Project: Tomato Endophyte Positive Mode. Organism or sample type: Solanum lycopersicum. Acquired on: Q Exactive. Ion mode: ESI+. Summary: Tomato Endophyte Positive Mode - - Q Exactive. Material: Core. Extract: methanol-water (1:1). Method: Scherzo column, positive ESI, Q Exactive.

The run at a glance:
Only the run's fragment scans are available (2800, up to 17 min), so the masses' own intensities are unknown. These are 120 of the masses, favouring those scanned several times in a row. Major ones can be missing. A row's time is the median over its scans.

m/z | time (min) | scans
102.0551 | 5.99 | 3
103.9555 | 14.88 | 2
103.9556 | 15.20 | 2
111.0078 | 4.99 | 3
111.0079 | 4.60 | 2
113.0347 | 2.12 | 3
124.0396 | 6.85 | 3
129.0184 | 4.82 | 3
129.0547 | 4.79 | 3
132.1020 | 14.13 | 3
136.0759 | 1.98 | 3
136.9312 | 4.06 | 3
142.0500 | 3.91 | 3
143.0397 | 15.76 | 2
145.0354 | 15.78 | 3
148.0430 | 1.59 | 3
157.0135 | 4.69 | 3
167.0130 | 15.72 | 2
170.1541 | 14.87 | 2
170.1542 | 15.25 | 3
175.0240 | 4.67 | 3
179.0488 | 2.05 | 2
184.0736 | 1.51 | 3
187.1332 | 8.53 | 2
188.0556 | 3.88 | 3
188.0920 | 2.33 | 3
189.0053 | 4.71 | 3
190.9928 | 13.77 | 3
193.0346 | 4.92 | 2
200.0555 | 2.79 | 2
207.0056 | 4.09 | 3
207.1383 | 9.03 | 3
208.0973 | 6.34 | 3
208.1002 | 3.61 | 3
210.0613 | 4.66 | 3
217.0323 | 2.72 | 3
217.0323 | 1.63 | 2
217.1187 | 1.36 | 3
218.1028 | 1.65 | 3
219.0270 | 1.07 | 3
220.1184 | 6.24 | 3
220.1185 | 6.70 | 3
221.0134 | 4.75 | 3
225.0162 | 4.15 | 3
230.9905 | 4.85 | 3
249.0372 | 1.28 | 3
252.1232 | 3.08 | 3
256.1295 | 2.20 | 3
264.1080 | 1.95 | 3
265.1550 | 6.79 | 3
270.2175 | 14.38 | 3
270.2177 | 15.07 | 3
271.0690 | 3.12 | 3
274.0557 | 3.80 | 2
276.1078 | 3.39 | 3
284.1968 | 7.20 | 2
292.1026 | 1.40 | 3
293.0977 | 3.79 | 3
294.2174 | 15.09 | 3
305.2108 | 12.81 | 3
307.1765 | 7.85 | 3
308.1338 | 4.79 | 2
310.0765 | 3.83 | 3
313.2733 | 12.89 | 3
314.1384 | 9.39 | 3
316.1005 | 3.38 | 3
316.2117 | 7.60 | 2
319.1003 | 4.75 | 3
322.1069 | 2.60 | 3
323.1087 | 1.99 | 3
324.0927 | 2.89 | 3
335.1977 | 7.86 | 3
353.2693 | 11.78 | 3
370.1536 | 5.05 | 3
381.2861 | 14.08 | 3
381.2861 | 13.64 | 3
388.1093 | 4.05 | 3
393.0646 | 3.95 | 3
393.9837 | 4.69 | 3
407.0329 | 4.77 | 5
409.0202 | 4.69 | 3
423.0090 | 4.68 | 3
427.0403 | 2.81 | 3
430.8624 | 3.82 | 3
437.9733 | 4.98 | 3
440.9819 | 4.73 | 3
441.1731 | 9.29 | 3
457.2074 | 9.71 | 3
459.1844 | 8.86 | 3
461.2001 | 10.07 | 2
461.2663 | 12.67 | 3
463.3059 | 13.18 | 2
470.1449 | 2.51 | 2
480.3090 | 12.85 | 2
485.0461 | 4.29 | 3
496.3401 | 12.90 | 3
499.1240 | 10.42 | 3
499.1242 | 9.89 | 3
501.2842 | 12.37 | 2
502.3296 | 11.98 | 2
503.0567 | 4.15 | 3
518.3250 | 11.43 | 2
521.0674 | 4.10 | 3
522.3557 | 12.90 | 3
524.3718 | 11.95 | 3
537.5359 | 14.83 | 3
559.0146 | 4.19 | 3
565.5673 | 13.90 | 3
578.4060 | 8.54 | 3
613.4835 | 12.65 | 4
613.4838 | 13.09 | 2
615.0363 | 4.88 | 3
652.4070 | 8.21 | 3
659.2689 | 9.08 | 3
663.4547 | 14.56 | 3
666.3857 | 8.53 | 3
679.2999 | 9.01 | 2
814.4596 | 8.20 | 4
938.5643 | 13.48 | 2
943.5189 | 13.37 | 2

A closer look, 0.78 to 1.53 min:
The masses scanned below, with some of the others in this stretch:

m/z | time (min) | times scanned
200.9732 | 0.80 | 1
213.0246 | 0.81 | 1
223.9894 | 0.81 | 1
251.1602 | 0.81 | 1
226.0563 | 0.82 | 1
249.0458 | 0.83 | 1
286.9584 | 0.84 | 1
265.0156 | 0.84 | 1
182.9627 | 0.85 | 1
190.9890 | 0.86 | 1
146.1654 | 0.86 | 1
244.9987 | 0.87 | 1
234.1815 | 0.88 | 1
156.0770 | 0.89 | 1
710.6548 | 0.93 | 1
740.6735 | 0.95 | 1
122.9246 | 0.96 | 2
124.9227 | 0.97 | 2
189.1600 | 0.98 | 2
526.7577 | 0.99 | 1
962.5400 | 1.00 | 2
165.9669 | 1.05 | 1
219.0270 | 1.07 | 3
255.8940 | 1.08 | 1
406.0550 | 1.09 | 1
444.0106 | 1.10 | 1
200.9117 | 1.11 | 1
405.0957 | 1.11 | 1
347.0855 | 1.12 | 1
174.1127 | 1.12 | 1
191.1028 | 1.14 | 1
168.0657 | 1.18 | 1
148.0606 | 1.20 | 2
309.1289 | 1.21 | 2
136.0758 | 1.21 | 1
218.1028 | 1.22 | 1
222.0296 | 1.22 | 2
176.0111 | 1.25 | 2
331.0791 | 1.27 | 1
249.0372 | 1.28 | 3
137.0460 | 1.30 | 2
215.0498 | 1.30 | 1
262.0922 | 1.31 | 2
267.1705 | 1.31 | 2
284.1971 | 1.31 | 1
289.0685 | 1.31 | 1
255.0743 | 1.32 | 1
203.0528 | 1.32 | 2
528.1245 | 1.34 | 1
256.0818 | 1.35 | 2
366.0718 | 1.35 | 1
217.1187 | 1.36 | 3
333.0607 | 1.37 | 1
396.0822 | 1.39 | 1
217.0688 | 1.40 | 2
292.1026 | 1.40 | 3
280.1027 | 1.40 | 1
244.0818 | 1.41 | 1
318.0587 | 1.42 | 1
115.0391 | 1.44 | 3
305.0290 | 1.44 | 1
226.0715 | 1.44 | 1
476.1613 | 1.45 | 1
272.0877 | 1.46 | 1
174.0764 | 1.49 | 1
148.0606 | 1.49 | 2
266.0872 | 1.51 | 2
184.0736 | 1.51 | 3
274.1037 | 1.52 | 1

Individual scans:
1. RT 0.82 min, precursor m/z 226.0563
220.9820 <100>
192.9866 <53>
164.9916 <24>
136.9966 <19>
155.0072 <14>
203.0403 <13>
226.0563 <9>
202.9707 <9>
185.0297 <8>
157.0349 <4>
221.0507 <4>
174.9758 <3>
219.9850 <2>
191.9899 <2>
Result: Tentative composition C6H12NO8+. Another ion of the same compound would help confirm this. Much of the strong signal is not assigned to this ion.

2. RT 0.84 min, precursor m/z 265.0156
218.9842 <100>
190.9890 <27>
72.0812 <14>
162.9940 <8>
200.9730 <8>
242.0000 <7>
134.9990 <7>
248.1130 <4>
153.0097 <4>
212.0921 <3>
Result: Likely metal adduct ion. Estimated probability 0.66.

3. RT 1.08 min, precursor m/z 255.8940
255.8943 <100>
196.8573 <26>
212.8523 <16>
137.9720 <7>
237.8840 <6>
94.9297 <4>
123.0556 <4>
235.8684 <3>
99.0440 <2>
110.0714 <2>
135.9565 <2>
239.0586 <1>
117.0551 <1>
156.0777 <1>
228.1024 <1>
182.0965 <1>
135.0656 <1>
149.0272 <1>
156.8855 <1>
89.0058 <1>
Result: Likely inorganic or metal-containing ion. Estimated probability 0.65.

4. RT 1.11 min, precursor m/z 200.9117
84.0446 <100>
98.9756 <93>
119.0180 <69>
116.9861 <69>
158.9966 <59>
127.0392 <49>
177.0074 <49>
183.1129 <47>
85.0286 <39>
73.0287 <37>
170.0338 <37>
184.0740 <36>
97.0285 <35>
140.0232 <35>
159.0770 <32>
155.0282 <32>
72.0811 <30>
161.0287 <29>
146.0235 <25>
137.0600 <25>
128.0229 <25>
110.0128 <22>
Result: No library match. No confident formula.

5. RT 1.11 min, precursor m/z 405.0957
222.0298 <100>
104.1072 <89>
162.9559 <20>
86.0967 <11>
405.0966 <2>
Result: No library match. No confident formula. Fragments with one fitting formula: 104.1072 C5H14NO+, 86.0967 C5H12N+. Often a marker: 104.1072 (choline); isomers are possible.

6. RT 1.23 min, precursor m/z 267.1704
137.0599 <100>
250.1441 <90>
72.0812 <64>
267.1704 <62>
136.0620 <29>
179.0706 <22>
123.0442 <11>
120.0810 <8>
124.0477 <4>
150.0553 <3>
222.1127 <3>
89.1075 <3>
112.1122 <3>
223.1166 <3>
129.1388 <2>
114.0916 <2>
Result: Tentatively COc1cc(CCC(=O)NCCCCN)ccc1O or a related isomer (C14H22N2O3, [M+H]+). Estimated probability 0.53.
Fragment ions:
  m/z 267.1704 C14H23N2O3+ precursor
  m/z 250.1441 C14H20NO3+ (NH3 lost)
  m/z 179.0706 C10H11O3+ (C4H12N2 lost)
  m/z 137.0599 C8H9O2+ (C6H14N2O lost)
  m/z 123.0442 C7H7O2+ (C7H16N2O lost)
  m/z 120.0810 C8H10N+ (C6H13NO3 lost)
  m/z 72.0812 C4H10N+ (C10H13NO3 lost)
Possible structures for C14H22N2O3 [M+H]+ (probability):
  44% COc1cc(CCC(=O)NCCCCN)ccc1O
  56% none of these

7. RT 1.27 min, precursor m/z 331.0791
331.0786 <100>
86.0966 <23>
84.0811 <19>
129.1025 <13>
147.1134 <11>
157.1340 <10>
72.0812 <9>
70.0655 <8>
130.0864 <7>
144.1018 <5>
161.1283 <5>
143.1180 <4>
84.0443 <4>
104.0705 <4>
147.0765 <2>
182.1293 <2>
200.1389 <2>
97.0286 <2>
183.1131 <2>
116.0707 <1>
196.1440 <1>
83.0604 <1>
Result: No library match. Ranked ion formulas (unconfirmed): C13H19N2O4S2+, score 0.19. Fragments with one fitting formula: 147.1134 C6H15N2O2+, 147.0765 C5H11N2O3+, 143.1180 C7H15N2O+, 130.0864 C6H12NO2+, 129.1025 C6H13N2O+, 116.0707 C5H10NO2+, 104.0705 C4H10NO2+, 97.0286 C5H5O2+, 86.0966 C5H12N+, 84.0811 C5H10N+, 84.0443 C4H6NO+, 83.0604 C4H7N2+, 72.0812 C4H10N+, 70.0655 C4H8N+. Often a marker: 86.0966 (leucine or isoleucine immonium), 84.0811 (lysine or pipecolate immonium), 84.0443 (glutamate or glutamine fragment); isomers are possible.

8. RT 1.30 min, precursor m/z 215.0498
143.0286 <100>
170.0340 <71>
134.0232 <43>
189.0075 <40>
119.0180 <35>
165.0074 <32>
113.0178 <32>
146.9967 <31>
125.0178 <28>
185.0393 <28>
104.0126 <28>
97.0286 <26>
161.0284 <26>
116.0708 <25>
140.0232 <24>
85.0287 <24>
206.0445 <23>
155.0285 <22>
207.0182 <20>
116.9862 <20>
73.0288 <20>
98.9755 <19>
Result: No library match. No confident formula. Mass differences fit CH2O to 185.0393, C2H4O2 to 155.0285. Fragments with one fitting formula: 116.0708 C5H10NO2+, 97.0286 C5H5O2+, 85.0287 C4H5O2+, 73.0288 C3H5O2+.

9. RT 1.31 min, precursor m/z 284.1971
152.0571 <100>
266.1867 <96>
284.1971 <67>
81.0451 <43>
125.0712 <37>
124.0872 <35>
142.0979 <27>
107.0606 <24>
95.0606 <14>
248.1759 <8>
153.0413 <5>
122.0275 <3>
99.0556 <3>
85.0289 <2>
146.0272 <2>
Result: Ion C14H26N3O3+, likely [M+H]+ of C14H25N3O3; structure open. A better scan would help confirm this. Estimated probability 0.88.
Fragment ions:
  m/z 284.1971 C14H26N3O3+ precursor
  m/z 266.1867 C14H24N3O2+ (H2O lost)
  m/z 248.1759 C14H22N3O+ (2 H2O lost)
  m/z 142.0979 C6H12N3O+ (C8H14O2 lost)
  m/z 125.0712 C6H9N2O+ (C8H17NO2 lost)
  m/z 124.0872 C6H10N3+ (C8H16O3 lost)
  m/z 107.0606 C6H7N2+ (C8H19NO3 lost)
  m/z 95.0606 C5H7N2+ (C9H19NO3 lost)
  m/z 81.0451 C4H5N2+

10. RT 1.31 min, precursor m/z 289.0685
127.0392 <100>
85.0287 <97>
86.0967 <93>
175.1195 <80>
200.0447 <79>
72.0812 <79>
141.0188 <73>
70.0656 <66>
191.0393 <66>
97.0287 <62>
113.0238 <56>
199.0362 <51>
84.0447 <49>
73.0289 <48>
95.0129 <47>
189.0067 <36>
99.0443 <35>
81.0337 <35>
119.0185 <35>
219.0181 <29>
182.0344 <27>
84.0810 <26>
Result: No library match. No confident formula. Fragments with one fitting formula: 141.0188 C6H5O4+, 127.0392 C6H7O3+, 113.0238 C5H5O3+, 99.0443 C5H7O2+, 97.0287 C5H5O2+, 95.0129 C5H3O2+, 86.0967 C5H12N+, 85.0287 C4H5O2+, 84.0810 C5H10N+, 84.0447 C4H6NO+, 81.0337 C5H5O+, 73.0289 C3H5O2+, 72.0812 C4H10N+, 70.0656 C4H8N+. Often a marker: 86.0967 (leucine or isoleucine immonium), 84.0810 (lysine or pipecolate immonium), 84.0447 (glutamate or glutamine fragment); isomers are possible.

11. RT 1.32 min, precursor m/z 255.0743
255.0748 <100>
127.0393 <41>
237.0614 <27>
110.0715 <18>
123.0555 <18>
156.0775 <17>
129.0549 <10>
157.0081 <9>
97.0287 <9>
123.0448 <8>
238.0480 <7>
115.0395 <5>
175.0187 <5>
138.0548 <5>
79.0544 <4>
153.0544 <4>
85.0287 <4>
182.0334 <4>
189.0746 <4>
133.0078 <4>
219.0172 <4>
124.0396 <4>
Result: Ion C9H16KN2O4+, likely [M+K]+ of C9H16N2O4; structure open. Another ion of the same compound would help confirm this. Estimated probability 0.88.
Fragment ions:
  m/z 255.0748 C9H16KN2O4+ precursor
  m/z 238.0480 C9H13KNO4+ (NH3 lost)
  m/z 153.0544 C8H9O3+
  m/z 138.0548 C7H8NO2+
  m/z 129.0549 C6H9O3+ (C3H7KN2O lost)
  m/z 127.0393 C6H7O3+ (C3H9KN2O lost)
  m/z 124.0396 C6H6NO2+
  m/z 123.0555 C6H7N2O+
  m/z 123.0448 C7H7O2+
  m/z 115.0395 C5H7O3+ (C4H9KN2O lost)
  m/z 97.0287 C5H5O2+ (C4H11KN2O2 lost)
  m/z 85.0287 C4H5O2+ (C5H11KN2O2 lost)
  m/z 79.0544 C6H7+ (C3H9KN2O4 lost)

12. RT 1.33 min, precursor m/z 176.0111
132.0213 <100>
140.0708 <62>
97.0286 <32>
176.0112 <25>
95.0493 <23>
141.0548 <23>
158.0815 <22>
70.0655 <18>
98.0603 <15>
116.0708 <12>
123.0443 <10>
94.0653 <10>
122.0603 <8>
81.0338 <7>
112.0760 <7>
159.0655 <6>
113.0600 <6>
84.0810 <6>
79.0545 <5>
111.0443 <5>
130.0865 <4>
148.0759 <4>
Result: Tentative composition C7H7KNO2+. Another ion of the same compound would help confirm this. Estimated probability 0.64.
Fragment ions:
  m/z 176.0112 C7H7KNO2+ precursor
  m/z 132.0213 C6H7KN+ (CO2 lost)
  m/z 123.0443 C7H7O2+ (KN lost)
  m/z 111.0443 C6H7O2+ (CKN lost)
  m/z 97.0286 C5H5O2+ (C2H2KN lost)
  m/z 95.0493 C6H7O+ (CKNO lost)
  m/z 81.0338 C5H5O+ (C2H2KNO lost)
  m/z 79.0545 C6H7+ (CKNO2 lost)

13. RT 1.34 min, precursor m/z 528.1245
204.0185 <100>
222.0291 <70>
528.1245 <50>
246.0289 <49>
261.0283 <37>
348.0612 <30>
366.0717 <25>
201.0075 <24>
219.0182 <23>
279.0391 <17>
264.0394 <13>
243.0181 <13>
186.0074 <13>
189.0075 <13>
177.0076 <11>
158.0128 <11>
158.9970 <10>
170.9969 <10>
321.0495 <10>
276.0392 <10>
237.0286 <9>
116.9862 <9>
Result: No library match. Ranked ion formulas (unconfirmed): C20H28NNaO12P+, score 0.18; C15H32NO15P2+, score 0.17. Mass differences fit C6H10O5 to 366.0717, C6H12O6 to 348.0612, C12H20O10 to 204.0185.

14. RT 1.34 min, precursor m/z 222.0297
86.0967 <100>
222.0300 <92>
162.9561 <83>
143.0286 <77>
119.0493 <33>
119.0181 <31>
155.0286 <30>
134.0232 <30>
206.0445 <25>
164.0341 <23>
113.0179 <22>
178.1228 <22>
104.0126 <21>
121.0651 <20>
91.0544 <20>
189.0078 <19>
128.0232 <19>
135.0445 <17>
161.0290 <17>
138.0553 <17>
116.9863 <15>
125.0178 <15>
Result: Tentative composition C5H14KNO4P+. A better scan would help confirm this.

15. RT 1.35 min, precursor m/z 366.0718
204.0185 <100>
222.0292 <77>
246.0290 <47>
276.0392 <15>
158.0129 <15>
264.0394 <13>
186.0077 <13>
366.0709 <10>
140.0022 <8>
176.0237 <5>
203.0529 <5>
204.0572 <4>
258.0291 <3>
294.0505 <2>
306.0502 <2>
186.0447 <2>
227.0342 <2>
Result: Likely metal adduct ion. Estimated probability 0.74.

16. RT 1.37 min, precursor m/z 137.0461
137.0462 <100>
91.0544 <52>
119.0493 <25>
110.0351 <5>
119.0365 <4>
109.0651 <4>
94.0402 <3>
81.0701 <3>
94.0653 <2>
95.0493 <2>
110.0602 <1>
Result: Ion formula C5H5N4O+; adduct and structure open.

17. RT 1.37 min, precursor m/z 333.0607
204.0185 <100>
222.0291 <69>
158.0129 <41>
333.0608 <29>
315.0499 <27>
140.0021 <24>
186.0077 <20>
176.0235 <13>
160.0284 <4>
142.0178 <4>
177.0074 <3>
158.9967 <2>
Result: Likely metal adduct ion. Estimated probability 0.72.

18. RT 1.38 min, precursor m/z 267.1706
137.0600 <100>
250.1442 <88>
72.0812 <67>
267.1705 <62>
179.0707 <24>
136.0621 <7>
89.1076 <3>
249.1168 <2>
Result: Tentatively COc1cc(CCC(=O)NCCCCN)ccc1O or a related isomer (C14H22N2O3, [M+H]+). Estimated probability 0.53.
Fragment ions:
  m/z 267.1705 C14H23N2O3+ precursor
  m/z 250.1442 C14H20NO3+ (NH3 lost)
  m/z 179.0707 C10H11O3+ (C4H12N2 lost)
  m/z 137.0600 C8H9O2+ (C6H14N2O lost)
  m/z 72.0812 C4H10N+ (C10H13NO3 lost)
Possible structures for C14H22N2O3 [M+H]+ (probability):
  45% COc1cc(CCC(=O)NCCCCN)ccc1O
  55% none of these

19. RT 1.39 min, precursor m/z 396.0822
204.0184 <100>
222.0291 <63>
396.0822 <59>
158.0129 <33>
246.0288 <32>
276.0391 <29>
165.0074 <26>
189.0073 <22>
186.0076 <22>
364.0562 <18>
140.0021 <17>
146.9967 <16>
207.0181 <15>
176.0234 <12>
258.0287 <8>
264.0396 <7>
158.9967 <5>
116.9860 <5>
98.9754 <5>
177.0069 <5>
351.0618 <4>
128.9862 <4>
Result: Likely metal adduct ion. Estimated probability 0.80.

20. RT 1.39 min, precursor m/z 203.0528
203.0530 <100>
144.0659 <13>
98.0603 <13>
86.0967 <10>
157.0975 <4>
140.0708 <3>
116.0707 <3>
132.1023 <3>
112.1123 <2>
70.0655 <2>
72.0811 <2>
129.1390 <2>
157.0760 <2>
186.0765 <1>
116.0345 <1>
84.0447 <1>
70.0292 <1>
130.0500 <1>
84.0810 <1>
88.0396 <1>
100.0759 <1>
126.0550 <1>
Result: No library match. No confident formula. Fragments with one fitting formula: 157.0760 C10H9N2+, 130.0500 C5H8NO3+, 98.0603 C5H8NO+, 84.0447 C4H6NO+, 70.0292 C3H4NO+.

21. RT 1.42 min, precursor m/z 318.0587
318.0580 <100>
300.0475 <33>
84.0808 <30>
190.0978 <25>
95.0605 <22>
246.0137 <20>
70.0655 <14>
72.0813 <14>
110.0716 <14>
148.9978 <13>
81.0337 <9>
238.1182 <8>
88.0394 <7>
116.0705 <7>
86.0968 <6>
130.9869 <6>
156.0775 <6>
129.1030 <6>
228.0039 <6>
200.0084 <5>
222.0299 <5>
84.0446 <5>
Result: Ion C10H17KNO8+, likely [M+K]+ of C10H17NO8; structure open. Another ion of the same compound would help confirm this. Estimated probability 0.88.
Fragment ions:
  m/z 318.0580 C10H17KNO8+ precursor
  m/z 300.0475 C10H15KNO7+ (H2O lost)
  m/z 222.0299 C9H11KO4+•
  m/z 116.0705 C5H10NO2+
  m/z 88.0394 C3H6NO2+
  m/z 86.0968 C5H12N+
  m/z 84.0808 C5H10N+
  m/z 84.0446 C4H6NO+
  m/z 81.0337 C5H5O+
  m/z 72.0813 C4H10N+
  m/z 70.0655 C4H8N+

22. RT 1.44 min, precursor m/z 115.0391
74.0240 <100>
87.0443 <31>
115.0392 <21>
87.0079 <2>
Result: Ion C5H7O3+, likely [M+H]+ of C5H6O3; structure open. Much of the strong signal is not assigned to this ion.

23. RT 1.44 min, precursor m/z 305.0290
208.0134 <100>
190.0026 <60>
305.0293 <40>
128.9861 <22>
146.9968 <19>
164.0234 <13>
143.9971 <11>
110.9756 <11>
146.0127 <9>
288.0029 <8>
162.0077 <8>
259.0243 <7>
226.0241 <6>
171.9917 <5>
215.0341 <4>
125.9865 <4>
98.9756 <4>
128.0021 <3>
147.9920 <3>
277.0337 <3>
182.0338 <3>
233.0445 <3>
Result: Likely metal adduct ion. Estimated probability 0.67.

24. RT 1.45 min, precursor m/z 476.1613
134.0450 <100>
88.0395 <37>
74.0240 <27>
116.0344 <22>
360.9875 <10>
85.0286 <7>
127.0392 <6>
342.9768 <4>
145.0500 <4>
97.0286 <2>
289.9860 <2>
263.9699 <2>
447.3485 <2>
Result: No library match. Ranked ion formulas (unconfirmed): C29H22N3O4+, score 0.11. Fragments with one fitting formula: 127.0392 C6H7O3+, 116.0344 C4H6NO3+, 88.0395 C3H6NO2+, 85.0286 C4H5O2+, 74.0240 C2H4NO2+.

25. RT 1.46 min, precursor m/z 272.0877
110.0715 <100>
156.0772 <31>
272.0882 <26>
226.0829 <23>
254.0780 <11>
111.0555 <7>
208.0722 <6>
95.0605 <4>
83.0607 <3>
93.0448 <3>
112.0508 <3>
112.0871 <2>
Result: Tentatively O=C(CC(O)C(=O)O)NC(Cc1cnc[nH]1)C(=O)O or a related isomer (C10H13N3O6, [M+H]+). Estimated probability 0.53.
Fragment ions:
  m/z 272.0882 C10H14N3O6+ precursor
  m/z 254.0780 C10H12N3O5+ (H2O lost)
  m/z 226.0829 C9H12N3O4+ (CH2O2 lost)
  m/z 208.0722 C9H10N3O3+ (CH2O2 + H2O lost)
  m/z 156.0772 C6H10N3O2+ (C4H4O4 lost)
  m/z 111.0555 C5H7N2O+ (C5H7NO5 lost)
  m/z 110.0715 C5H8N3+ (C5H6O6 lost)
  m/z 95.0605 C5H7N2+ (C5H7NO6 lost)
Possible structures for C10H13N3O6 [M+H]+ (probability):
  36% O=C(CC(O)C(=O)O)NC(Cc1cnc[nH]1)C(=O)O
  10% O=C(O)CC(O)C(=O)NC(Cc1cnc[nH]1)C(=O)O (in silico)
  54% none of these

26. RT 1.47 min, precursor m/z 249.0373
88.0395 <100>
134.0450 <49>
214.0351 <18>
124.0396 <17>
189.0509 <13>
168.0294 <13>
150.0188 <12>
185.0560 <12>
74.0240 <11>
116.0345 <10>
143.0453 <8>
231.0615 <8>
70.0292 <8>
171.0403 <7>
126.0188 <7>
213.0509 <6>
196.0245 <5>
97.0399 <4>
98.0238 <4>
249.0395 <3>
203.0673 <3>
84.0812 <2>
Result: Tentative composition C10H10NaO6+. Another ion of the same compound would help confirm this. Much of the strong signal is not assigned to this ion.

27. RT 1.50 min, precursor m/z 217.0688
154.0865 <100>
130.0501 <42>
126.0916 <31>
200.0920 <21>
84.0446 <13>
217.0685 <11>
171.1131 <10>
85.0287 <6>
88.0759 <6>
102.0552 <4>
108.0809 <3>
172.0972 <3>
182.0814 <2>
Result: Tentative composition C7H14NaO6+. A better scan would help confirm this. Much of the strong signal is not assigned to this ion.

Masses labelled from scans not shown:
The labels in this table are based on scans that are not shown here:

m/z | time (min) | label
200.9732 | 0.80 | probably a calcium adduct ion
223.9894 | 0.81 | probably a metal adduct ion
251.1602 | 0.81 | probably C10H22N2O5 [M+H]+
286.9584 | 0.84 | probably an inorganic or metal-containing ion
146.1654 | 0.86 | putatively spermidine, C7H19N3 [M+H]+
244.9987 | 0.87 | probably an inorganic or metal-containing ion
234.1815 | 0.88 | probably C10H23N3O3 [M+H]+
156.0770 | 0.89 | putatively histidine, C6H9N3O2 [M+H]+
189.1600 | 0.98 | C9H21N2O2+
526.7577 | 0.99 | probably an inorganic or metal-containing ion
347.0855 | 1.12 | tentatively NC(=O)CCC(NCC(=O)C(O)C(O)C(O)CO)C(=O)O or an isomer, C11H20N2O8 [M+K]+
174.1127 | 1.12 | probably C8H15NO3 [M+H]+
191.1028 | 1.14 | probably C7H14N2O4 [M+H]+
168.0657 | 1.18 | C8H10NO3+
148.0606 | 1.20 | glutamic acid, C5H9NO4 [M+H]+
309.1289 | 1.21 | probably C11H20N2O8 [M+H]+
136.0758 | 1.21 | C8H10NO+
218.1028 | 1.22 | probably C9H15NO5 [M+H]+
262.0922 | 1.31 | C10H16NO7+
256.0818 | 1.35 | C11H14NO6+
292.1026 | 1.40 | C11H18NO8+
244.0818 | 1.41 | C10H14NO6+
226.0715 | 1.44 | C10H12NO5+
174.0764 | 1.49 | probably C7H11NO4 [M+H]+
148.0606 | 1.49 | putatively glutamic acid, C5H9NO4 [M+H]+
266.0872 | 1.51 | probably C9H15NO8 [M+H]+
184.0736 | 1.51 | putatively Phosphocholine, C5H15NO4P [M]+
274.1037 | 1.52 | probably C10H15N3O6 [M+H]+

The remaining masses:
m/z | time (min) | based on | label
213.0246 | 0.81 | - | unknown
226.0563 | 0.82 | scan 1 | tentatively C6H12NO8+ (the spectrum may be mixed)
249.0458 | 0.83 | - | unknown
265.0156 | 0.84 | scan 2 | probably a metal adduct ion
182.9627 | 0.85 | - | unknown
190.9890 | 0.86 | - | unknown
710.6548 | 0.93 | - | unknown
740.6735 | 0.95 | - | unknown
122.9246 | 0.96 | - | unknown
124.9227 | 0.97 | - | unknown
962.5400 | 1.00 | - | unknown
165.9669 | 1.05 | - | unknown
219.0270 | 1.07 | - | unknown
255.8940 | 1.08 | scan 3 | probably an inorganic or metal-containing ion
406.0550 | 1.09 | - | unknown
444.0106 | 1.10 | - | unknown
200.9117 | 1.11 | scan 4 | unknown
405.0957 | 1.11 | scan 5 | unknown
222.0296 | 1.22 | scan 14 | tentatively C5H14KNO4P+
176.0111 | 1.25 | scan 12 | tentatively C7H7KNO2+
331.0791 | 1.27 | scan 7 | unknown
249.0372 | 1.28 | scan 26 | tentatively C10H10NaO6+ (the spectrum may be mixed)
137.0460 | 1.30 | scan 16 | probably C5H5N4O+
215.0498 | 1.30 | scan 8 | unknown
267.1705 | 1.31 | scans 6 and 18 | tentatively COc1cc(CCC(=O)NCCCCN)ccc1O or an isomer, C14H22N2O3 [M+H]+
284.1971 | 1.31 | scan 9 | probably C14H25N3O3 [M+H]+
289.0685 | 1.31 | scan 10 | unknown
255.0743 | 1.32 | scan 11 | probably C9H16N2O4 [M+K]+
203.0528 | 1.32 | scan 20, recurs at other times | unknown (perhaps background, or a peak's tail)
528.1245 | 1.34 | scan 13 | unknown
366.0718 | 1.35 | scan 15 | probably a metal adduct ion
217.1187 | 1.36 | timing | probably [M+H]+ of the molecule that gives 255.0743 (C9H16N2O4)
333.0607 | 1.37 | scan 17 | probably a metal adduct ion
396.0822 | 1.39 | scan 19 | probably a metal adduct ion
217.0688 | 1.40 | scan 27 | tentatively C7H14NaO6+ (the spectrum may be mixed)
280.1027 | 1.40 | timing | probably [M+H]+ of the molecule that gives 318.0587 (C10H17NO8)
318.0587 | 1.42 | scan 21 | probably C10H17NO8 [M+K]+
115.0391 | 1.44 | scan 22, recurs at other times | probably C5H6O3 [M+H]+ (the spectrum may be mixed) (perhaps background, or a peak's tail)
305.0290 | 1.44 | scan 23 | probably a metal adduct ion
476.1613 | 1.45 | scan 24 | unknown
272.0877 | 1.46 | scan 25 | tentatively O=C(CC(O)C(=O)O)NC(Cc1cnc[nH]1)C(=O)O or an isomer, C10H13N3O6 [M+H]+

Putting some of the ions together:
- At 1.32 min, 2 masses probably come from one molecule, C9H16N2O4: 255.0743 [M+K]+ and 217.1187 [M+H]+.
- At 1.42 min, 2 masses probably come from one molecule, C10H17NO8: 318.0587 [M+K]+ and 280.1027 [M+H]+.